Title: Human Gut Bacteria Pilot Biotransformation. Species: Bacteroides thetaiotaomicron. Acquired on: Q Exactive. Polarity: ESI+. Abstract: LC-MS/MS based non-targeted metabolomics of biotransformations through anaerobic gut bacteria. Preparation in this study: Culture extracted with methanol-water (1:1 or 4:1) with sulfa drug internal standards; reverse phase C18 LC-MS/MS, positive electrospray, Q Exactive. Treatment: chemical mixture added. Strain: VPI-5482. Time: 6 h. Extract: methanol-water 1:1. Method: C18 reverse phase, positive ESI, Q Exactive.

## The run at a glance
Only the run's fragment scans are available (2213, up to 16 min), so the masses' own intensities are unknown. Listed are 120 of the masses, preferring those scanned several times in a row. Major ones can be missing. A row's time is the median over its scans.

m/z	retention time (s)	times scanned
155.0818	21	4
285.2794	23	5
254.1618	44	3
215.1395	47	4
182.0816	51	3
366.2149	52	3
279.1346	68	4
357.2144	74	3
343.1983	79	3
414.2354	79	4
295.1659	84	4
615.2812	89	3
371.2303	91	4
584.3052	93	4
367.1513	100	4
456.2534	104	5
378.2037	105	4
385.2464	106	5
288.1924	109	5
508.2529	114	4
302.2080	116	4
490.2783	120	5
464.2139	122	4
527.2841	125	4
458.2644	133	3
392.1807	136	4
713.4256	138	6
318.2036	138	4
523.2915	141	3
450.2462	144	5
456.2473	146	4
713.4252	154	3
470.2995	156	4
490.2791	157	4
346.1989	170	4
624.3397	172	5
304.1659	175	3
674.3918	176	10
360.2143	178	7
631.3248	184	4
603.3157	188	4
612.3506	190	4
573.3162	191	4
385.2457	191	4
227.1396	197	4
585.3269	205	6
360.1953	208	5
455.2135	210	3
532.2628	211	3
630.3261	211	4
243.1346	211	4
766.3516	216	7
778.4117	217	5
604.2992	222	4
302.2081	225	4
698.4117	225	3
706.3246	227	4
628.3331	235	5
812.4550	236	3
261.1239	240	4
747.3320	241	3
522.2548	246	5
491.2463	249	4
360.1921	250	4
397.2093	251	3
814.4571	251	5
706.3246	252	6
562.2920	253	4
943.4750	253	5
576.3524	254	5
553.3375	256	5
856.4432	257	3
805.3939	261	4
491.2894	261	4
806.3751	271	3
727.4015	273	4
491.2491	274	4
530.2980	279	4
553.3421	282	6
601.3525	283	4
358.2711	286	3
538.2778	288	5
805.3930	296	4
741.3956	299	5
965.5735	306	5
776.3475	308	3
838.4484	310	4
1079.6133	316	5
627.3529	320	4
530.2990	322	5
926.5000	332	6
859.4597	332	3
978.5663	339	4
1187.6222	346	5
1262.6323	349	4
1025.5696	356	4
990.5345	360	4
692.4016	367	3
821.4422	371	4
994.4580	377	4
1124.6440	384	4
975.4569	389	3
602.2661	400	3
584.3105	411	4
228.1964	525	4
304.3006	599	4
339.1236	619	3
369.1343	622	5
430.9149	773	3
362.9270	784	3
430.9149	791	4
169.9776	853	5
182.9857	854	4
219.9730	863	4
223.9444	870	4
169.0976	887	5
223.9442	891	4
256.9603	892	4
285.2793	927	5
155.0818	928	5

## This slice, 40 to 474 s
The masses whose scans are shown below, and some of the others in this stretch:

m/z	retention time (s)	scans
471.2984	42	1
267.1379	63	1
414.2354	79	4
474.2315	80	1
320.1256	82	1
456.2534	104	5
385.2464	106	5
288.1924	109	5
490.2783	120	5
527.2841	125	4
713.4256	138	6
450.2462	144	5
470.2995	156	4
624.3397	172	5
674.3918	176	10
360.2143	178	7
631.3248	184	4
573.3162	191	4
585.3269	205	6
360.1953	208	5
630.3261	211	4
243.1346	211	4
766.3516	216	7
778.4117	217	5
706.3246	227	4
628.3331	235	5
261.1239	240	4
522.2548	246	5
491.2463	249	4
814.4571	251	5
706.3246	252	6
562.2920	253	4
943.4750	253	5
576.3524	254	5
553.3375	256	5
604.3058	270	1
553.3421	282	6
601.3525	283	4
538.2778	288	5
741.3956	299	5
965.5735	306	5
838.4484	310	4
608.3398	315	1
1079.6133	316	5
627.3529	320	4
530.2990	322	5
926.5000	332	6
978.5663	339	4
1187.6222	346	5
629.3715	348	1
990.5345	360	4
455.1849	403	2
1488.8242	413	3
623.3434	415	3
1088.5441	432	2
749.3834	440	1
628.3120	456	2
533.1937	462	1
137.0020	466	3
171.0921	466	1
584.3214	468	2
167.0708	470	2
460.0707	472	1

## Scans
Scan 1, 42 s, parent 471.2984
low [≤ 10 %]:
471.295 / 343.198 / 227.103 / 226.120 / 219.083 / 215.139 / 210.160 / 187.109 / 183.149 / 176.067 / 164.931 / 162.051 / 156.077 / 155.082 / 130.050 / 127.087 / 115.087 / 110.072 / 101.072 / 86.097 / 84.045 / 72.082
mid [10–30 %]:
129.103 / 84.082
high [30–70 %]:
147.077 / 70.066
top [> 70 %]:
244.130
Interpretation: Fragments with one fitting formula: 147.077 C5H11N2O3+, 130.050 C5H8NO3+, 129.103 C6H13N2O+, 84.082 C5H10N+. Formula: undetermined. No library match.

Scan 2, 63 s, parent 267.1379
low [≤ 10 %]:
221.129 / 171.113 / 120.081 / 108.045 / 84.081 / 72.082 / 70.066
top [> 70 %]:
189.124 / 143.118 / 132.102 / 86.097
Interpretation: The ion is best explained as C10H23N2O4S+.

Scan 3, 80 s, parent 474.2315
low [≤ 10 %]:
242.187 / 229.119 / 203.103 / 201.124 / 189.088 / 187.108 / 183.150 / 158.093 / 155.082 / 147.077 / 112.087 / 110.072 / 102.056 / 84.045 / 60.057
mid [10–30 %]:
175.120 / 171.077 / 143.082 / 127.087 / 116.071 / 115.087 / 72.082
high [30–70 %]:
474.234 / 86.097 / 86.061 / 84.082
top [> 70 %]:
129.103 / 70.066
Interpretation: Likely formula C18H31N7O8 ([M+H]+, ion C18H32N7O8+). This scan alone may not settle the call. Estimated probability 0.88.

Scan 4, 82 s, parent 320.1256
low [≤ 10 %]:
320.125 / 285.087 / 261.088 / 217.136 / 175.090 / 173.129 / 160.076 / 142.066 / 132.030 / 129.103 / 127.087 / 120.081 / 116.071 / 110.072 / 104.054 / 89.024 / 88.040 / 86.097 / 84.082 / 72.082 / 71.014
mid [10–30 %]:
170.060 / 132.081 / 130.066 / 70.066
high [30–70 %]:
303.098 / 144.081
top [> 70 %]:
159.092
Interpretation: Losses from the precursor: NH3 to 303.098. [M+H]+ of C15H17N3O5; probably Tryptophyl-Aspartate, NC(Cc1c[nH]c2ccccc12)C(=O)NC(CC(=O)O)C(=O)O or a near isomer. Estimated probability 0.71. Likely class: Carboxylic acids and derivatives.

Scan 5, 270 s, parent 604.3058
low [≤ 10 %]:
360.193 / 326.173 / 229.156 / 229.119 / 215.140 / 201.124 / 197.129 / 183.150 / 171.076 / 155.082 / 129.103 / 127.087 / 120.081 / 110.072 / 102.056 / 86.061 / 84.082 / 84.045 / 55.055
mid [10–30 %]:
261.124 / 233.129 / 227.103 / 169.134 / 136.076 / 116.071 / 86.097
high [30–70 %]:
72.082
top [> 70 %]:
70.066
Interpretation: Fragments with one fitting formula: 169.134 C9H17N2O+, 136.076 C8H10NO+, 116.071 C5H10NO2+, 86.097 C5H12N+, 72.082 C4H10N+. Often a marker: 136.076 (tyrosine immonium), 86.097 (leucine or isoleucine immonium); isomers are possible. Formula: undetermined. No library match.

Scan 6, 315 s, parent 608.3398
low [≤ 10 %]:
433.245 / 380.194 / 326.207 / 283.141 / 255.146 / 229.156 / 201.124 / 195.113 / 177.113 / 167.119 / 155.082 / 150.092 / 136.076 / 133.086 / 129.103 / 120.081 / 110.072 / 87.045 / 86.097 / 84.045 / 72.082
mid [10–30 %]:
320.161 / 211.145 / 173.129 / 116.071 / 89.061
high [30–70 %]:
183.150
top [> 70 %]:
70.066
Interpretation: Tentative composition C28H46N7O8+. This scan alone may not settle the call. Estimated probability 0.72.

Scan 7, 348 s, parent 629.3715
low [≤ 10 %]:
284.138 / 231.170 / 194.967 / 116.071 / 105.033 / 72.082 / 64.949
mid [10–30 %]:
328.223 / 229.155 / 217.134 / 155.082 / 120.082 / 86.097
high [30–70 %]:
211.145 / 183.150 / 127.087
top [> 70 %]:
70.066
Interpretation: Fragments with one fitting formula: 155.082 C7H11N2O2+, 127.087 C6H11N2O+, 120.082 C8H10N+, 116.071 C5H10NO2+, 86.097 C5H12N+. Often a marker: 86.097 (leucine or isoleucine immonium); isomers are possible. Formula: undetermined. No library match.

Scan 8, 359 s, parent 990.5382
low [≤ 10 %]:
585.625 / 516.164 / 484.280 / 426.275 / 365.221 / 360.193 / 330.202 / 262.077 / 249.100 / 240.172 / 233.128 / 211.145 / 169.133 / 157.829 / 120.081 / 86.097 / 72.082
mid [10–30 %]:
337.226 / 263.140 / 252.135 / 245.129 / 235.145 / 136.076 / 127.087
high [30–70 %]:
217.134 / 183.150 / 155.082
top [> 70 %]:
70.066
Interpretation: Fragments with one fitting formula: 155.082 C7H11N2O2+, 136.076 C8H10NO+, 127.087 C6H11N2O+, 120.081 C8H10N+, 86.097 C5H12N+. Often a marker: 136.076 (tyrosine immonium); isomers are possible. Formula: undetermined. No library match.

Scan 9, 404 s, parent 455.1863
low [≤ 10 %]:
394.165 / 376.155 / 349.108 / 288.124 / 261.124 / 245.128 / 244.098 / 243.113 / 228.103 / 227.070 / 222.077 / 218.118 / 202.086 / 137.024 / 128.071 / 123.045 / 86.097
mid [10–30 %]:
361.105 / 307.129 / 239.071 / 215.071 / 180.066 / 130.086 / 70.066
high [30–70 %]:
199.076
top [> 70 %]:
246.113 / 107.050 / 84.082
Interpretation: Fragments with one fitting formula: 128.071 C6H10NO2+, 107.050 C7H7O+, 86.097 C5H12N+, 84.082 C5H10N+. Often a marker: 84.082 (lysine or pipecolate immonium); isomers are possible. Tentative formulas, best first: C21H31N2O7S+, score 0.45. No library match.

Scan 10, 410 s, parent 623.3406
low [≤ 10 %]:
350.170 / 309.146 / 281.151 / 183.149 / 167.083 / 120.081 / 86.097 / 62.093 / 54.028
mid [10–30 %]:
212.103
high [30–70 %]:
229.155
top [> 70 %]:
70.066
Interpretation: Tentative composition C29H47N6O9+. Estimated probability 0.81.

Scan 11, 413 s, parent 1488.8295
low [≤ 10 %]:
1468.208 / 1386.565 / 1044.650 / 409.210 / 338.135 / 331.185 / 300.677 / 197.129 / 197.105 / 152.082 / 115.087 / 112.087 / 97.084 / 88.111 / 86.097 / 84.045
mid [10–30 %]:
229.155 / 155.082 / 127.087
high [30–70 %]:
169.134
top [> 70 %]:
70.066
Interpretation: Fragments with one fitting formula: 169.134 C9H17N2O+, 155.082 C7H11N2O2+, 127.087 C6H11N2O+. Formula: undetermined. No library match.

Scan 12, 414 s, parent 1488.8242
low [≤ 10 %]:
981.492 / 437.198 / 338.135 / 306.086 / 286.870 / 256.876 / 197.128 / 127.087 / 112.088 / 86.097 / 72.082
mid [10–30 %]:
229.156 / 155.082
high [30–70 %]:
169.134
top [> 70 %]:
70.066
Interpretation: Fragments with one fitting formula: 169.134 C9H17N2O+, 155.082 C7H11N2O2+, 127.087 C6H11N2O+. Formula: undetermined. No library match.

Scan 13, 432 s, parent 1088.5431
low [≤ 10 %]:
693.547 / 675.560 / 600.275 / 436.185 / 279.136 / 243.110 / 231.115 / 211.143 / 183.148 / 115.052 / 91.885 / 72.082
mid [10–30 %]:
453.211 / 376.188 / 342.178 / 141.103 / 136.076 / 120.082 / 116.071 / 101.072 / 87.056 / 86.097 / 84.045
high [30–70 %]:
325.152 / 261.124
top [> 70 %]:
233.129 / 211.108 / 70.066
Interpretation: Tentative composition C53H74N11O14+. Estimated probability 0.58.

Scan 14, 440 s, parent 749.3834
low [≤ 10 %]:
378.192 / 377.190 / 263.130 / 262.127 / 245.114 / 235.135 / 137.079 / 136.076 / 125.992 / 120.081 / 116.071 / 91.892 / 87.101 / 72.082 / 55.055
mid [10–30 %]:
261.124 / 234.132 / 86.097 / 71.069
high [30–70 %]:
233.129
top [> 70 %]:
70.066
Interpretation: Fragments with one fitting formula: 136.076 C8H10NO+, 116.071 C5H10NO2+, 86.097 C5H12N+. Often a marker: 86.097 (leucine or isoleucine immonium); isomers are possible. Formula: undetermined. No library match.

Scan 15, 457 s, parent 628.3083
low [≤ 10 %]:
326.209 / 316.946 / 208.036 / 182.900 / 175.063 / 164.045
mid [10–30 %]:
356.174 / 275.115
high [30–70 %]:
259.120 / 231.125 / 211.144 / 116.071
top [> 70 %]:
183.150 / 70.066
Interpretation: Likely formula C30H41N7O8 ([M+H]+, ion C30H42N7O8+). Estimated probability 0.86.

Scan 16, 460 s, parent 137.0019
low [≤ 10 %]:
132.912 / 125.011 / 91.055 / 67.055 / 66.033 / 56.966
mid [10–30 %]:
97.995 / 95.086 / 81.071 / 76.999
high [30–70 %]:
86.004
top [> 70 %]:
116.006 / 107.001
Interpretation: Formula: undetermined. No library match.

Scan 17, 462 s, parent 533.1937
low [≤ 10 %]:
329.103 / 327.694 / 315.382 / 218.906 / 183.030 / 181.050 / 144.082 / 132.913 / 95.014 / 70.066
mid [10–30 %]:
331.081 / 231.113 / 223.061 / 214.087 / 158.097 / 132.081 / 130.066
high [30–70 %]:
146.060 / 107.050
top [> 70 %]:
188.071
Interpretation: Likely formula C29H28N2O8 ([M+H]+, ion C29H29N2O8+). Estimated probability 0.82.

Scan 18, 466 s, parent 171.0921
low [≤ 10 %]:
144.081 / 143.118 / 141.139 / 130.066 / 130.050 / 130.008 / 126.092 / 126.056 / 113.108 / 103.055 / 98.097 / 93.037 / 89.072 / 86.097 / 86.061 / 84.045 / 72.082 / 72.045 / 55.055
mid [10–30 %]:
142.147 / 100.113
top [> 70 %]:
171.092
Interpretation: Tentative composition C11H11N2+. This spectrum alone may not be enough to confirm it.

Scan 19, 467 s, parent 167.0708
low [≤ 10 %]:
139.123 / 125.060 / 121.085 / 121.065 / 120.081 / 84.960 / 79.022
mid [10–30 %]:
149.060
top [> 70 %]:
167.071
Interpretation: Losses from the precursor: H2O to 149.060, C2H2O to 125.060, CH2O2 to 121.065. [M+H]+ of C9H10O3; best candidate, uncertain: Paeonol, COc1ccc(C(C)=O)c(O)c1. Estimated probability 0.68.
Possible structures for C9H10O3 [M+H]+ (probability): Paeonol, COc1ccc(C(C)=O)c(O)c1, p=68% | 2'-Hydroxy-5'-methoxyacetophenone, COc1ccc(O)c(C(C)=O)c1, p=5% | COc1cccc(O)c1C(C)=O, p=5% | other, p=22%

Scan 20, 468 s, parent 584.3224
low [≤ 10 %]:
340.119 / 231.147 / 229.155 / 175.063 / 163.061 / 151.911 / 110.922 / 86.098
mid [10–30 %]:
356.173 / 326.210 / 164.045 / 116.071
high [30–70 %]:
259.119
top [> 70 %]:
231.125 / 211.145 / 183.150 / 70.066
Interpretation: Tentative composition C29H42N7O6+. Estimated probability 0.67.

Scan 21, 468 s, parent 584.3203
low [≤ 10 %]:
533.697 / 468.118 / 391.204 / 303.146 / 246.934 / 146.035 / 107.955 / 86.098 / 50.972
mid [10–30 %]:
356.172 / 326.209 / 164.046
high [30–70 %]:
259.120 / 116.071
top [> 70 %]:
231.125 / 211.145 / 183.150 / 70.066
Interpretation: Tentative composition C29H42N7O6+. Estimated probability 0.67.

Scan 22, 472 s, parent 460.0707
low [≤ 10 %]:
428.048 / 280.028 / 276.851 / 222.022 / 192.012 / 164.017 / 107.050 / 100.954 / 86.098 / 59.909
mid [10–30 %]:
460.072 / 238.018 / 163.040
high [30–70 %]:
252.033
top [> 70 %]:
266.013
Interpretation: Tentative formulas, best first: C15H19NNaO14+, score 0.64; C21H18NO9S+, score 0.35. Top candidate: [M+Na]+ of C15H19NO14. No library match.

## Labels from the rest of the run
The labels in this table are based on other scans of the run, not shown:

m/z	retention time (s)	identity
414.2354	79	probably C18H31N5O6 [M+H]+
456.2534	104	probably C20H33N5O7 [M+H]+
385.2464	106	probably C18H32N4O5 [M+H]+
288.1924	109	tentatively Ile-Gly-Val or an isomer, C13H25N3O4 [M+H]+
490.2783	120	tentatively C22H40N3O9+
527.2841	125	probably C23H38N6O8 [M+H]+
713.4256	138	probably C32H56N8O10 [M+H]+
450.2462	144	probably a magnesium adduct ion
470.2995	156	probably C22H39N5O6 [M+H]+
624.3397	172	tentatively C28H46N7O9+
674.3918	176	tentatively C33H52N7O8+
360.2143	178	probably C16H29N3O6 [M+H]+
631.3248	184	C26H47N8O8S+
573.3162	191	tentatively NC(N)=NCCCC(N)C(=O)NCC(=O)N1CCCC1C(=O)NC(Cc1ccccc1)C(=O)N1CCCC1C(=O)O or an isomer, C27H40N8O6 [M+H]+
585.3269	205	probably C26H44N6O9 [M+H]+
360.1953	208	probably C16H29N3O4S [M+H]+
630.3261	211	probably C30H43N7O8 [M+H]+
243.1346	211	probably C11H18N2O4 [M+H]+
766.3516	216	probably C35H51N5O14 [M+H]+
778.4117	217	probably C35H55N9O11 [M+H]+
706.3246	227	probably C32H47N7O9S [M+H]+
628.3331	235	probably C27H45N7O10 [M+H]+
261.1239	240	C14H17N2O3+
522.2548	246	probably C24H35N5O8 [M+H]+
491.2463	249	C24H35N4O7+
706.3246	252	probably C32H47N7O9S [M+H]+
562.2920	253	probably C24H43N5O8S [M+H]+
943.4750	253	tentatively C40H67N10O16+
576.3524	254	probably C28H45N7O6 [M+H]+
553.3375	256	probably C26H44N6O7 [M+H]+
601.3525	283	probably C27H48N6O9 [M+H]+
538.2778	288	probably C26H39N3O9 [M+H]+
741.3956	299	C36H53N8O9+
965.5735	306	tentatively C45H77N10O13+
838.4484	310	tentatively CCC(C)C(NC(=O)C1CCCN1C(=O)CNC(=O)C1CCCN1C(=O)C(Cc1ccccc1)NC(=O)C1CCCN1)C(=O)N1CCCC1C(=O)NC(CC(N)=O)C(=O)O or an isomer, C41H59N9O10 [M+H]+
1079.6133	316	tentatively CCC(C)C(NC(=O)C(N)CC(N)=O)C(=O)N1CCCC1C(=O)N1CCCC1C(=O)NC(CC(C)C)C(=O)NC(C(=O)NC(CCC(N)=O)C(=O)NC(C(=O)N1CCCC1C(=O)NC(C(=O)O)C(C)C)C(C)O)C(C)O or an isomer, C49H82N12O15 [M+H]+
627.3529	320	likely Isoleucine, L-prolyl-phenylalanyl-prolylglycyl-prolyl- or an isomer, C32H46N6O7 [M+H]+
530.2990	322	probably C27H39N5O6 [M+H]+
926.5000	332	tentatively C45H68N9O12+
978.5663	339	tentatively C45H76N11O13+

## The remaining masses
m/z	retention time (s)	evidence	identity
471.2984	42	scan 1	not assigned
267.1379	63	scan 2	C10H23N2O4S+
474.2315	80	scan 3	probably C18H31N7O8 [M+H]+
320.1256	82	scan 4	likely Tryptophyl-Aspartate or an isomer, C15H17N3O5 [M+H]+
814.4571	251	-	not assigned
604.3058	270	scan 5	not assigned
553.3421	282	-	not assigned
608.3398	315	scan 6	tentatively C28H46N7O8+
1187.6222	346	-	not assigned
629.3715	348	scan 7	not assigned
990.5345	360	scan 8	not assigned
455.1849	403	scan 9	not assigned
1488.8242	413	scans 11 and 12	not assigned
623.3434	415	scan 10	tentatively C29H47N6O9+
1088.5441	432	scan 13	tentatively C53H74N11O14+
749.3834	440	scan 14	not assigned
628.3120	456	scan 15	probably C30H41N7O8 [M+H]+
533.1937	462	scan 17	probably C29H28N2O8 [M+H]+
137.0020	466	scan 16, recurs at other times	not assigned (perhaps background, or a peak's tail)
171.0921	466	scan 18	tentatively C11H11N2+
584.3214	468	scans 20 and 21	tentatively C29H42N7O6+
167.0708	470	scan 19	tentatively Paeonol, C9H10O3 [M+H]+
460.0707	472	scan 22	not assigned